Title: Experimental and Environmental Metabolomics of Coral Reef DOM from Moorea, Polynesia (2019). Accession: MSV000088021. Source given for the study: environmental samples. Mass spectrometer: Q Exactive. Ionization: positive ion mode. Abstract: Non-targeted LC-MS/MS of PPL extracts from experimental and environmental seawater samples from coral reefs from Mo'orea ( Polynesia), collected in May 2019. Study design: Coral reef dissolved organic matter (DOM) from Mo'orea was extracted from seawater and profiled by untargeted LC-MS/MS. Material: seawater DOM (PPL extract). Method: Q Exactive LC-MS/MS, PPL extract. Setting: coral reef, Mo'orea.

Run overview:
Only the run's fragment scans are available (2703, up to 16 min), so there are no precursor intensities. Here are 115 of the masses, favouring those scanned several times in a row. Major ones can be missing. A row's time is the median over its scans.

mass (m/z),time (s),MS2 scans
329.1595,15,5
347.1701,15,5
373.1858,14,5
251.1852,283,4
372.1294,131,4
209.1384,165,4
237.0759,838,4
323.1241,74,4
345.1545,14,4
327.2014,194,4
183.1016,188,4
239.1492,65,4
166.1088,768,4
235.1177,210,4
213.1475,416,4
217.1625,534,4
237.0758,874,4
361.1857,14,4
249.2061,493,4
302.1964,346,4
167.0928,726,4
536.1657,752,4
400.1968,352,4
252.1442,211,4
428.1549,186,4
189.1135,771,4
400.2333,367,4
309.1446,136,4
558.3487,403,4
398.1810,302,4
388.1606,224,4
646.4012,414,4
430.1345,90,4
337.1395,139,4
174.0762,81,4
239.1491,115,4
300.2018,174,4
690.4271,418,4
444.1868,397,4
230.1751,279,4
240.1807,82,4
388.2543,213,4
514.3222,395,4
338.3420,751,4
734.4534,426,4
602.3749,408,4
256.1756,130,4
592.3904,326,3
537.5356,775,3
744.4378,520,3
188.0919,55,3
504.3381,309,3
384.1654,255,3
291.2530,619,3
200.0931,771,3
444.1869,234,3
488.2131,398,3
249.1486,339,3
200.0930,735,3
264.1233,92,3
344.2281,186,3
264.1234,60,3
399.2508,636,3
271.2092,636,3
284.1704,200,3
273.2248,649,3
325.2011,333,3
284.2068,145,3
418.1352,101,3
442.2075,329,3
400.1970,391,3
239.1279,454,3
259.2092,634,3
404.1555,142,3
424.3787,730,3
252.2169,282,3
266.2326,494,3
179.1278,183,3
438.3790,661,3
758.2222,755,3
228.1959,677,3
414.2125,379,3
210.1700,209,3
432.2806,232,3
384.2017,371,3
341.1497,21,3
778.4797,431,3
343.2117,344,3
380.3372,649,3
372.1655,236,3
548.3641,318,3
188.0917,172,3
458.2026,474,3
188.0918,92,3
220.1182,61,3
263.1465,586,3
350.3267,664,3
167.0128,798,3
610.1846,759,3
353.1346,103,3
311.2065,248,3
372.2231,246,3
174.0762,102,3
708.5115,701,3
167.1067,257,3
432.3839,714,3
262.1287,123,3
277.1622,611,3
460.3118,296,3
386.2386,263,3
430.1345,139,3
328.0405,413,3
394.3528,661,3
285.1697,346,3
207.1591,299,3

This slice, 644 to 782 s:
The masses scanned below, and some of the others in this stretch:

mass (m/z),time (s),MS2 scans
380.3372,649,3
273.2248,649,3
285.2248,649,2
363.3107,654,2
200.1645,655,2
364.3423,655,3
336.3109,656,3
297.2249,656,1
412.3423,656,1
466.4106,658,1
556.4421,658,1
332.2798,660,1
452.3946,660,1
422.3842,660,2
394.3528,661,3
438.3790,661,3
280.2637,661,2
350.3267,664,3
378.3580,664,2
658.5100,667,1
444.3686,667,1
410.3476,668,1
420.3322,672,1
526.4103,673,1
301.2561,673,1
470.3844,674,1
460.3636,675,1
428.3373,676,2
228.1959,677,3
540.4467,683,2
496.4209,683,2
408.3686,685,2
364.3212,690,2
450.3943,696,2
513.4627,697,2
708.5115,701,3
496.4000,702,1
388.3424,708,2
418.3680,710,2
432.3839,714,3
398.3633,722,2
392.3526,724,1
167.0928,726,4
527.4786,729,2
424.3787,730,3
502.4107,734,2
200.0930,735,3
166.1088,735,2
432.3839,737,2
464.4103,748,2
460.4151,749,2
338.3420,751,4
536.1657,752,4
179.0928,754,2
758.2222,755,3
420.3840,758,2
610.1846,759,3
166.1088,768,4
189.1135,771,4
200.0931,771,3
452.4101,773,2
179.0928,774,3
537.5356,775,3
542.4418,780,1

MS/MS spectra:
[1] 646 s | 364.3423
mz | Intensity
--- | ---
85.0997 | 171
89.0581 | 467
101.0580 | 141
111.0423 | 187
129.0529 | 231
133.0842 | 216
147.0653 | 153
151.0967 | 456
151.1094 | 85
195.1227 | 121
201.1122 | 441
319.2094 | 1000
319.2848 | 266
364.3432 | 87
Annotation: Tentative composition C20H46NO4+. A better scan would help confirm this. Some main peaks are unassigned, so the spectrum may be mixed.

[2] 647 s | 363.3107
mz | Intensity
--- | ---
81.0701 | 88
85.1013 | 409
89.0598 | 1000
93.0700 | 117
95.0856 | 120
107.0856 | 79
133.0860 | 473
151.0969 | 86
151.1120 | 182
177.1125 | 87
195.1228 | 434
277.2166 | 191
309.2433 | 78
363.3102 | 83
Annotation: Tentatively 3,6,9,12-Tetraoxatetracosan-1-ol, CCCCCCCCCCCCOCCOCCOCCOCCO or a related isomer (C20H42O5, [M+H]+).
Chance of each structure for C20H42O5 [M+H]+: 3,6,9,12-Tetraoxatetracosan-1-ol, CCCCCCCCCCCCOCCOCCOCCOCCO: 0.30; 2-[2-[2-[2-(3-methylundecoxy)ethoxy]ethoxy]ethoxy]ethanol, CCCCCCCCC(C)CCOCCOCCOCCOCCO: 0.03; not listed: 0.67
Peak assignments: 363.3102 precursor; 195.1228 C8H19O5+; 151.1120 C10H15O+; 151.0969 C6H15O4+; 107.0856 C8H11+; 95.0856 C7H11+; 93.0700 C7H9+; 85.1013 C6H13+; 81.0701 C6H9+

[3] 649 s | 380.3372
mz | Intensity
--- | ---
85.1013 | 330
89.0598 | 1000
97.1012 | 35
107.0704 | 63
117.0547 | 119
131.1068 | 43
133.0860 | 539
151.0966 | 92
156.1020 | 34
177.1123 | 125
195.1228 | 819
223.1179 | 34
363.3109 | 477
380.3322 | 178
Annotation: Elutes with scan 2, and the two masses fit one molecule, C20H42O5, as [M+H]+ there and [M+NH4]+ here. [M+NH4]+ of C20H42O5; probably 3,6,9,12-Tetraoxatetracosan-1-ol, CCCCCCCCCCCCOCCOCCOCCOCCO or a near isomer.
Peak assignments: 363.3109 C20H43O5+; 195.1228 C8H19O5+; 151.0966 C6H15O4+; 131.1068 C7H15O2+; 117.0547 C5H9O3+; 107.0704 C4H11O3+; 85.1013 C6H13+

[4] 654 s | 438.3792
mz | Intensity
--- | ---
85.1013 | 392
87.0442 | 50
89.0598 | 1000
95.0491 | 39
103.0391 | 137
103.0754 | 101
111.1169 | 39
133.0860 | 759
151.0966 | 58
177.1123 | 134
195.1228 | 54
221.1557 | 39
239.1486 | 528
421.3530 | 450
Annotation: C23H52NO6+; most likely C23H48O6 as [M+NH4]+. No structure assigned.
Peak assignments: 421.3530 C23H49O6+; 239.1486 C10H23O6+; 195.1228 C8H19O5+; 151.0966 C6H15O4+; 103.0754 C5H11O2+; 103.0391 C4H7O3+; 87.0442 C4H7O2+; 85.1013 C6H13+

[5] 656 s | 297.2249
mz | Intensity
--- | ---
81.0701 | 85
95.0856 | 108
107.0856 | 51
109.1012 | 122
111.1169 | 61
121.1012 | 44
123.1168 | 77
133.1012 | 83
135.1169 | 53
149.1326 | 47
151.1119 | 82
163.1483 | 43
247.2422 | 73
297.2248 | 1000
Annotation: Tentative composition C18H33OS+.
Peak assignments: 297.2248 precursor; 247.2422 C18H31+; 163.1483 C12H19+; 151.1119 C10H15O+; 149.1326 C11H17+; 135.1169 C10H15+; 133.1012 C10H13+; 123.1168 C9H15+; 121.1012 C9H13+; 111.1169 C8H15+; 109.1012 C8H13+; 107.0856 C8H11+; 95.0856 C7H11+; 81.0701 C6H9+

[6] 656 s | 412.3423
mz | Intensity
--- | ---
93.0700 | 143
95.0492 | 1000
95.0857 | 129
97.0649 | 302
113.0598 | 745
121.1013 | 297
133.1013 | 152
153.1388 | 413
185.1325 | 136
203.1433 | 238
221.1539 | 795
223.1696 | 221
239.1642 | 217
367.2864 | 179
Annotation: C24H46NO4+; most likely C24H42O4 as [M+NH4]+. No structure assigned.
Peak assignments: 239.1642 C14H23O3+; 223.1696 C14H23O2+; 221.1539 C14H21O2+; 203.1433 C14H19O+; 185.1325 C14H17+; 133.1013 C10H13+; 121.1013 C9H13+; 113.0598 C6H9O2+; 97.0649 C6H9O+; 95.0857 C7H11+; 95.0492 C6H7O+; 93.0700 C7H9+

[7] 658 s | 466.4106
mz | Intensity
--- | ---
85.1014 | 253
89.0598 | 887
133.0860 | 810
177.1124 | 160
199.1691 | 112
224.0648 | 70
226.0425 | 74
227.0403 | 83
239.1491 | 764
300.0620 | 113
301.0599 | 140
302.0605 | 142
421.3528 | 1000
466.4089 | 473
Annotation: Tentatively CCCCCCCCCCCCCCCOCCOCCOCCOCCOCCO or a related isomer (C25H52O6, [M+NH4]+). Likely class: Organooxygen compounds.
Chance of each structure for C25H52O6 [M+NH4]+: CCCCCCCCCCCCCCCOCCOCCOCCOCCOCCO: 0.27; not listed: 0.73
Peak assignments: 466.4089 precursor; 421.3528 C23H49O6+; 239.1491 C10H23O6+; 199.1691 C12H23O2+; 85.1014 C6H13+

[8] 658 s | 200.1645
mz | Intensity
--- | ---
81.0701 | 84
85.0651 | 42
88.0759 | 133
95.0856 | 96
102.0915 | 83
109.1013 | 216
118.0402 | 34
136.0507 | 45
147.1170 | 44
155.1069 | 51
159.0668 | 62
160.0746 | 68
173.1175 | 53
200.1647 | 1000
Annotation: The ion is C11H22NO2+.
Peak assignments: 200.1647 precursor; 155.1069 C9H15O2+; 147.1170 C11H15+; 109.1013 C8H13+; 95.0856 C7H11+; 85.0651 C5H9O+; 81.0701 C6H9+

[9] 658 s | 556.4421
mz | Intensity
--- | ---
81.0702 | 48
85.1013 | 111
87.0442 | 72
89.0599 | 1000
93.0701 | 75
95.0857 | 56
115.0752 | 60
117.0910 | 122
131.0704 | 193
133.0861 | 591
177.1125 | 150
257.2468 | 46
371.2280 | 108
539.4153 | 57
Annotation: Tentatively Octaethylene glycol monododecyl ether, CCCCCCCCCCCCOCCOCCOCCOCCOCCOCCOCCOCCO or a related isomer (C28H58O9, [M+NH4]+).
Peak assignments: 539.4153 C28H59O9+; 371.2280 C16H35O9+; 257.2468 C16H33O2+; 177.1125 C8H17O4+; 133.0861 C6H13O3+; 131.0704 C6H11O3+; 117.0910 C6H13O2+; 115.0752 C6H11O2+; 95.0857 C7H11+; 93.0701 C7H9+; 89.0599 C4H9O2+; 87.0442 C4H7O2+; 85.1013 C6H13+; 81.0702 C6H9+

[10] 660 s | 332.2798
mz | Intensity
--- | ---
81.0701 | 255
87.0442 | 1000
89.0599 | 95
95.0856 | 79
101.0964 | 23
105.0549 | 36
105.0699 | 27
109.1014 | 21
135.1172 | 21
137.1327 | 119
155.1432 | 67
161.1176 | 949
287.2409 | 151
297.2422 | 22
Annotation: C18H38NO4+; most likely C18H34O4 as [M+NH4]+. No structure assigned.
Peak assignments: 161.1176 C8H17O3+; 155.1432 C10H19O+; 137.1327 C10H17+; 95.0856 C7H11+; 87.0442 C4H7O2+; 81.0701 C6H9+

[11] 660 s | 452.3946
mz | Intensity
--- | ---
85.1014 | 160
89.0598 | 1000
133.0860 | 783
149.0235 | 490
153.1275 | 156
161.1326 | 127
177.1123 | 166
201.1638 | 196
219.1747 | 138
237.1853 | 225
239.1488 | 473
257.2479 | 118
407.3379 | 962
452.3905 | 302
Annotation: Tentatively CCCCCCCCCCCCCCOCCOCCOCCOCCOCCO or a related isomer (C24H50O6, [M+NH4]+).
Peak assignments: 452.3905 precursor; 407.3379 C22H47O6+; 239.1488 C10H23O6+; 237.1853 C15H25O2+; 219.1747 C15H23O+; 201.1638 C15H21+; 161.1326 C12H17+; 153.1275 C10H17O+; 85.1014 C6H13+

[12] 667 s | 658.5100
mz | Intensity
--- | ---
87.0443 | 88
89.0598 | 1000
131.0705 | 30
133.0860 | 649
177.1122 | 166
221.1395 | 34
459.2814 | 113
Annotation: C33H72NO11+; most likely C33H68O11 as [M+NH4]+. No structure assigned.
Chance of each structure for C33H68O11 [M+NH4]+: C13-Alcohol-10-ethoxylate, CCCCCCCCCCCCCOCCOCCOCCOCCOCCOCCOCCOCCOCCOCCO: 0.23; CCCCCCCCCCCC(C)OCCOCCOCCOCCOCCOCCOCCOCCOCCOCCO: 0.20; CC(C)CCCCCCCCCCOCCOCCOCCOCCOCCOCCOCCOCCOCCOCCO: 0.05; not listed: 0.52
Peak assignments: 459.2814 C20H43O11+; 177.1122 C8H17O4+; 133.0860 C6H13O3+; 89.0598 C4H9O2+; 87.0443 C4H7O2+

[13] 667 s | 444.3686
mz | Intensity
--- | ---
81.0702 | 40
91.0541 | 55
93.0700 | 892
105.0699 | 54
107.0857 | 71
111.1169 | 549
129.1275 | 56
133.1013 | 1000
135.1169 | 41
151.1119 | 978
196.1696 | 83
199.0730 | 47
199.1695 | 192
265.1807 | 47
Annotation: C25H50NO5+; most likely C25H46O5 as [M+NH4]+. No structure assigned. A better scan would help confirm this.
Peak assignments: 199.1695 C12H23O2+; 196.1696 C12H22NO+; 151.1119 C10H15O+; 135.1169 C10H15+; 133.1013 C10H13+; 129.1275 C8H17O+; 111.1169 C8H15+; 107.0857 C8H11+; 105.0699 C8H9+; 93.0700 C7H9+; 91.0541 C7H7+; 81.0702 C6H9+

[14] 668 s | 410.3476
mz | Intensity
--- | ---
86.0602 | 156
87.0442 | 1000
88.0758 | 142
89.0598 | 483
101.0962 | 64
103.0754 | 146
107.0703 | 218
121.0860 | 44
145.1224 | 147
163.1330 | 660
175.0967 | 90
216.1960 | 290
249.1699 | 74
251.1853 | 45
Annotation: The ion is C21H48NO6+. A better scan would help confirm this.
Peak assignments: 251.1853 C12H27O5+; 216.1960 C12H26NO2+; 175.0967 C8H15O4+; 163.1330 C8H19O3+; 145.1224 C8H17O2+; 121.0860 C5H13O3+; 107.0703 C4H11O3+; 103.0754 C5H11O2+; 101.0962 C6H13O+; 87.0442 C4H7O2+

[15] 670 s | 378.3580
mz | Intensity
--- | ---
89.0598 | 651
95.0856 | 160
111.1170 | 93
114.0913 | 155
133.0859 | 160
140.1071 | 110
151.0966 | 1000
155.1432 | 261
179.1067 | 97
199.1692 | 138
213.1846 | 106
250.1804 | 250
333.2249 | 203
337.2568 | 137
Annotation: C21H48NO4+; most likely C21H44O4 as [M+NH4]+. No structure assigned.
Chance of each structure for C21H44O4 [M+NH4]+: 2-[2-(2-pentadecoxyethoxy)ethoxy]ethanol, CCCCCCCCCCCCCCCOCCOCCOCCO: 0.48; not listed: 0.52
Peak assignments: 199.1692 C12H23O2+; 155.1432 C10H19O+; 151.0966 C6H15O4+; 111.1170 C8H15+; 95.0856 C7H11+

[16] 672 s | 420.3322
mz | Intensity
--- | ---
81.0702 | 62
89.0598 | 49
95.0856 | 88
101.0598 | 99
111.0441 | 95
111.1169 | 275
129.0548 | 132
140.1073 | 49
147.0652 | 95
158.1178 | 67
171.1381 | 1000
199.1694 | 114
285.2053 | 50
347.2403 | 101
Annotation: C22H46NO6+; most likely C22H42O6 as [M+NH4]+. No structure assigned.
Peak assignments: 199.1694 C12H23O2+; 171.1381 C10H19O2+; 158.1178 C8H16NO2+; 147.0652 C6H11O4+; 129.0548 C6H9O3+; 111.1169 C8H15+; 111.0441 C6H7O2+; 101.0598 C5H9O2+; 95.0856 C7H11+; 81.0702 C6H9+

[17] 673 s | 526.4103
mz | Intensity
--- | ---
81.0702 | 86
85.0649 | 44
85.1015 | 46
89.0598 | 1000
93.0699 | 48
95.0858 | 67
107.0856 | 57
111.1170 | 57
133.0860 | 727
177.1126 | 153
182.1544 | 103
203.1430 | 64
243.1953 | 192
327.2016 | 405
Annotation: C30H56NO6+; most likely C30H52O6 as [M+NH4]+. No structure assigned.
Peak assignments: 243.1953 C14H27O3+; 203.1430 C14H19O+; 182.1544 C11H20NO+; 111.1170 C8H15+; 107.0856 C8H11+; 95.0858 C7H11+; 93.0699 C7H9+; 85.1015 C6H13+; 85.0649 C5H9O+; 81.0702 C6H9+

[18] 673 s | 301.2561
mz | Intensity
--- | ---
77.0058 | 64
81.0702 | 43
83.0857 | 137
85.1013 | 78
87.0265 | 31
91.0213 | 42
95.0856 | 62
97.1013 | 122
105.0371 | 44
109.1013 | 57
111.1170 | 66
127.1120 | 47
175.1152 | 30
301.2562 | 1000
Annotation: C18H37OS+; most likely C18H36OS as [M+H]+. No structure assigned.
Peak assignments: 301.2562 precursor; 175.1152 C9H19OS+; 127.1120 C8H15O+; 111.1170 C8H15+; 109.1013 C8H13+; 105.0371 C4H9OS+; 97.1013 C7H13+; 95.0856 C7H11+; 91.0213 C3H7OS+; 87.0265 C4H7S+; 85.1013 C6H13+; 83.0857 C6H11+; 81.0702 C6H9+; 77.0058 C2H5OS+

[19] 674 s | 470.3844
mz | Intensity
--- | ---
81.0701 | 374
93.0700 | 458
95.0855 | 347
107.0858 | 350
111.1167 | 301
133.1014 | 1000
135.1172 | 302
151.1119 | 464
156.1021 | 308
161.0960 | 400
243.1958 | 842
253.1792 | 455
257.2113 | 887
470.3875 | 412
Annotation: Tentative composition C27H52NO5+. A better scan would help confirm this.
Peak assignments: 470.3875 precursor; 257.2113 C15H29O3+; 253.1792 C15H25O3+; 243.1958 C14H27O3+; 161.0960 C11H13O+; 156.1021 C8H14NO2+; 151.1119 C10H15O+; 135.1172 C10H15+; 133.1014 C10H13+; 111.1167 C8H15+; 107.0858 C8H11+; 95.0855 C7H11+; 93.0700 C7H9+; 81.0701 C6H9+

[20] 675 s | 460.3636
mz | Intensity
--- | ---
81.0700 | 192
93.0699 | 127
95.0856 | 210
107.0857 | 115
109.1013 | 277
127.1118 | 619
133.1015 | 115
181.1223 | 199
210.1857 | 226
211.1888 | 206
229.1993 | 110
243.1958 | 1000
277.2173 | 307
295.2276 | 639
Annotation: Tentative composition C25H50NO6+.
Peak assignments: 243.1958 C14H27O3+; 210.1857 C13H24NO+; 181.1223 C11H17O2+; 133.1015 C10H13+; 127.1118 C8H15O+; 109.1013 C8H13+; 107.0857 C8H11+; 95.0856 C7H11+; 93.0699 C7H9+; 81.0700 C6H9+

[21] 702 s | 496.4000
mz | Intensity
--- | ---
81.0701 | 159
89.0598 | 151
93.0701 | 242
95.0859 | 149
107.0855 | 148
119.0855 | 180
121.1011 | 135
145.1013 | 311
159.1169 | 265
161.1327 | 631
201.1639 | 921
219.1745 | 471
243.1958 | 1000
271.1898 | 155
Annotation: The ion is C29H54NO5+.
Peak assignments: 271.1898 C15H27O4+; 243.1958 C14H27O3+; 219.1745 C15H23O+; 201.1639 C15H21+; 161.1327 C12H17+; 159.1169 C12H15+; 145.1013 C11H13+; 121.1011 C9H13+; 119.0855 C9H11+; 107.0855 C8H11+; 95.0859 C7H11+; 93.0701 C7H9+; 81.0701 C6H9+

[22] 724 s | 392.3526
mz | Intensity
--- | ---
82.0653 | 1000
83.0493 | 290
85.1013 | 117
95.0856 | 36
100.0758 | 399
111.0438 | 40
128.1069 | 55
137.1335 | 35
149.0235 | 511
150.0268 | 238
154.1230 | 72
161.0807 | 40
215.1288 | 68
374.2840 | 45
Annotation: Tentative composition C25H46NO2+. A better scan would help confirm this.
Peak assignments: 154.1230 C9H16NO+; 128.1069 C7H14NO+; 100.0758 C5H10NO+; 85.1013 C6H13+; 83.0493 C5H7O+; 82.0653 C5H8N+

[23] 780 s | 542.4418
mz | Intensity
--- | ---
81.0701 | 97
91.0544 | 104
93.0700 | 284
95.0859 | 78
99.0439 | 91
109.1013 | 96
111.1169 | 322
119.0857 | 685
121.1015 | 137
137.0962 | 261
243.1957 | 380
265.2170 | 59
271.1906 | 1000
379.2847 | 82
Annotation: C31H60NO6+; most likely C31H56O6 as [M+NH4]+. No structure assigned.
Peak assignments: 271.1906 C15H27O4+; 265.2170 C17H29O2+; 243.1957 C14H27O3+; 137.0962 C9H13O+; 121.1015 C9H13+; 119.0857 C9H11+; 111.1169 C8H15+; 109.1013 C8H13+; 99.0439 C5H7O2+; 95.0859 C7H11+; 93.0700 C7H9+; 91.0544 C7H7+; 81.0701 C6H9+

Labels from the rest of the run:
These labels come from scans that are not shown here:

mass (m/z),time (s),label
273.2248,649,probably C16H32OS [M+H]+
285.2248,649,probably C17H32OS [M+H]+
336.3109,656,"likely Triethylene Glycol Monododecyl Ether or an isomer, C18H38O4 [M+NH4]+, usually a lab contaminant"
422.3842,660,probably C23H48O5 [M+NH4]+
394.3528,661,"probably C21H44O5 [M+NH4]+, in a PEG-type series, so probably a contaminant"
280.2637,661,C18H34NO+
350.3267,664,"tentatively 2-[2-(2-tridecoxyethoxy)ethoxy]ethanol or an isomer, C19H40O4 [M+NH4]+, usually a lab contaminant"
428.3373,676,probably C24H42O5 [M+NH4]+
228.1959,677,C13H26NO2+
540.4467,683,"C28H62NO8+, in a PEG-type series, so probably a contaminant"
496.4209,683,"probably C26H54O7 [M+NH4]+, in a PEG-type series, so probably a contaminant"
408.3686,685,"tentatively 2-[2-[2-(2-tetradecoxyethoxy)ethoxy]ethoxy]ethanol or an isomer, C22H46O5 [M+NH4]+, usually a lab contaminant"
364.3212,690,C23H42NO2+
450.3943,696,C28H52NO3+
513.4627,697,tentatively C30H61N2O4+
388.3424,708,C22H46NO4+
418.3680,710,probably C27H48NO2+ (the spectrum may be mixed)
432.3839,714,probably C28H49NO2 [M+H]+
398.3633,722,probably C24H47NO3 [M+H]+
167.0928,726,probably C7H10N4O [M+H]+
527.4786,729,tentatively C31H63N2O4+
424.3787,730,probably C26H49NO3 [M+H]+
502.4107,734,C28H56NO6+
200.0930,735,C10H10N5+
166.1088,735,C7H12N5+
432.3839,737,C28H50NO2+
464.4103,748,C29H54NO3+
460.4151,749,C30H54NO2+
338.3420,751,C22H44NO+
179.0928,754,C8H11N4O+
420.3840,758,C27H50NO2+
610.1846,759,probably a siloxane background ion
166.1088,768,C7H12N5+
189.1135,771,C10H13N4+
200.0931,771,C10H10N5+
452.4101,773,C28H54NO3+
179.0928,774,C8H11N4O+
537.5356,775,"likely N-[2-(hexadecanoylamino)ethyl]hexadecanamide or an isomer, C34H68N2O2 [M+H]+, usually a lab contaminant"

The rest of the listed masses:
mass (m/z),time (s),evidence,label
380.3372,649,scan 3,"likely 3,6,9,12-Tetraoxatetracosan-1-ol or an isomer, C20H42O5 [M+NH4]+, usually a lab contaminant"
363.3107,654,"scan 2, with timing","probably [M+H]+ of the molecule that gives 380.3372 (likely 3,6,9,12-Tetraoxatetracosan-1-ol or an isomer), usually a lab contaminant"
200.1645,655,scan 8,C11H22NO2+
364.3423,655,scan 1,"tentatively C20H46NO4+ (the spectrum may be mixed), in a PEG-type series, so probably a contaminant"
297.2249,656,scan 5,tentatively C18H33OS+
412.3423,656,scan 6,probably C24H42O4 [M+NH4]+
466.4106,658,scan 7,"tentatively CCCCCCCCCCCCCCCOCCOCCOCCOCCOCCO or an isomer, C25H52O6 [M+NH4]+, usually a lab contaminant"
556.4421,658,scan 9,"tentatively Octaethylene glycol monododecyl ether or an isomer, C28H58O9 [M+NH4]+, usually a lab contaminant"
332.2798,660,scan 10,probably C18H34O4 [M+NH4]+
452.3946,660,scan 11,"tentatively CCCCCCCCCCCCCCOCCOCCOCCOCCOCCO or an isomer, C24H50O6 [M+NH4]+, usually a lab contaminant"
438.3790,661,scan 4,"probably C23H48O6 [M+NH4]+, in a PEG-type series, so probably a contaminant"
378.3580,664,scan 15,probably C21H44O4 [M+NH4]+
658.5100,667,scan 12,probably C33H68O11 [M+NH4]+
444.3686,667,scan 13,probably C25H46O5 [M+NH4]+
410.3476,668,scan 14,probably C21H48NO6+
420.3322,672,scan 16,probably C22H42O6 [M+NH4]+
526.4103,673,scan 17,probably C30H52O6 [M+NH4]+
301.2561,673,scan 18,probably C18H36OS [M+H]+
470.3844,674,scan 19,tentatively C27H52NO5+
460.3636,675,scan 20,tentatively C25H50NO6+
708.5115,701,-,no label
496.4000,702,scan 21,C29H54NO5+
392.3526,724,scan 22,tentatively C25H46NO2+
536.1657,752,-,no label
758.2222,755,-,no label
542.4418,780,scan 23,probably C31H56O6 [M+NH4]+

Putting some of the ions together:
- At 649 s, 2 masses probably come from one molecule, likely 3,6,9,12-Tetraoxatetracosan-1-ol or an isomer (C20H42O5), usually a lab contaminant: 380.3372 [M+NH4]+ and 363.3107 [M+H]+.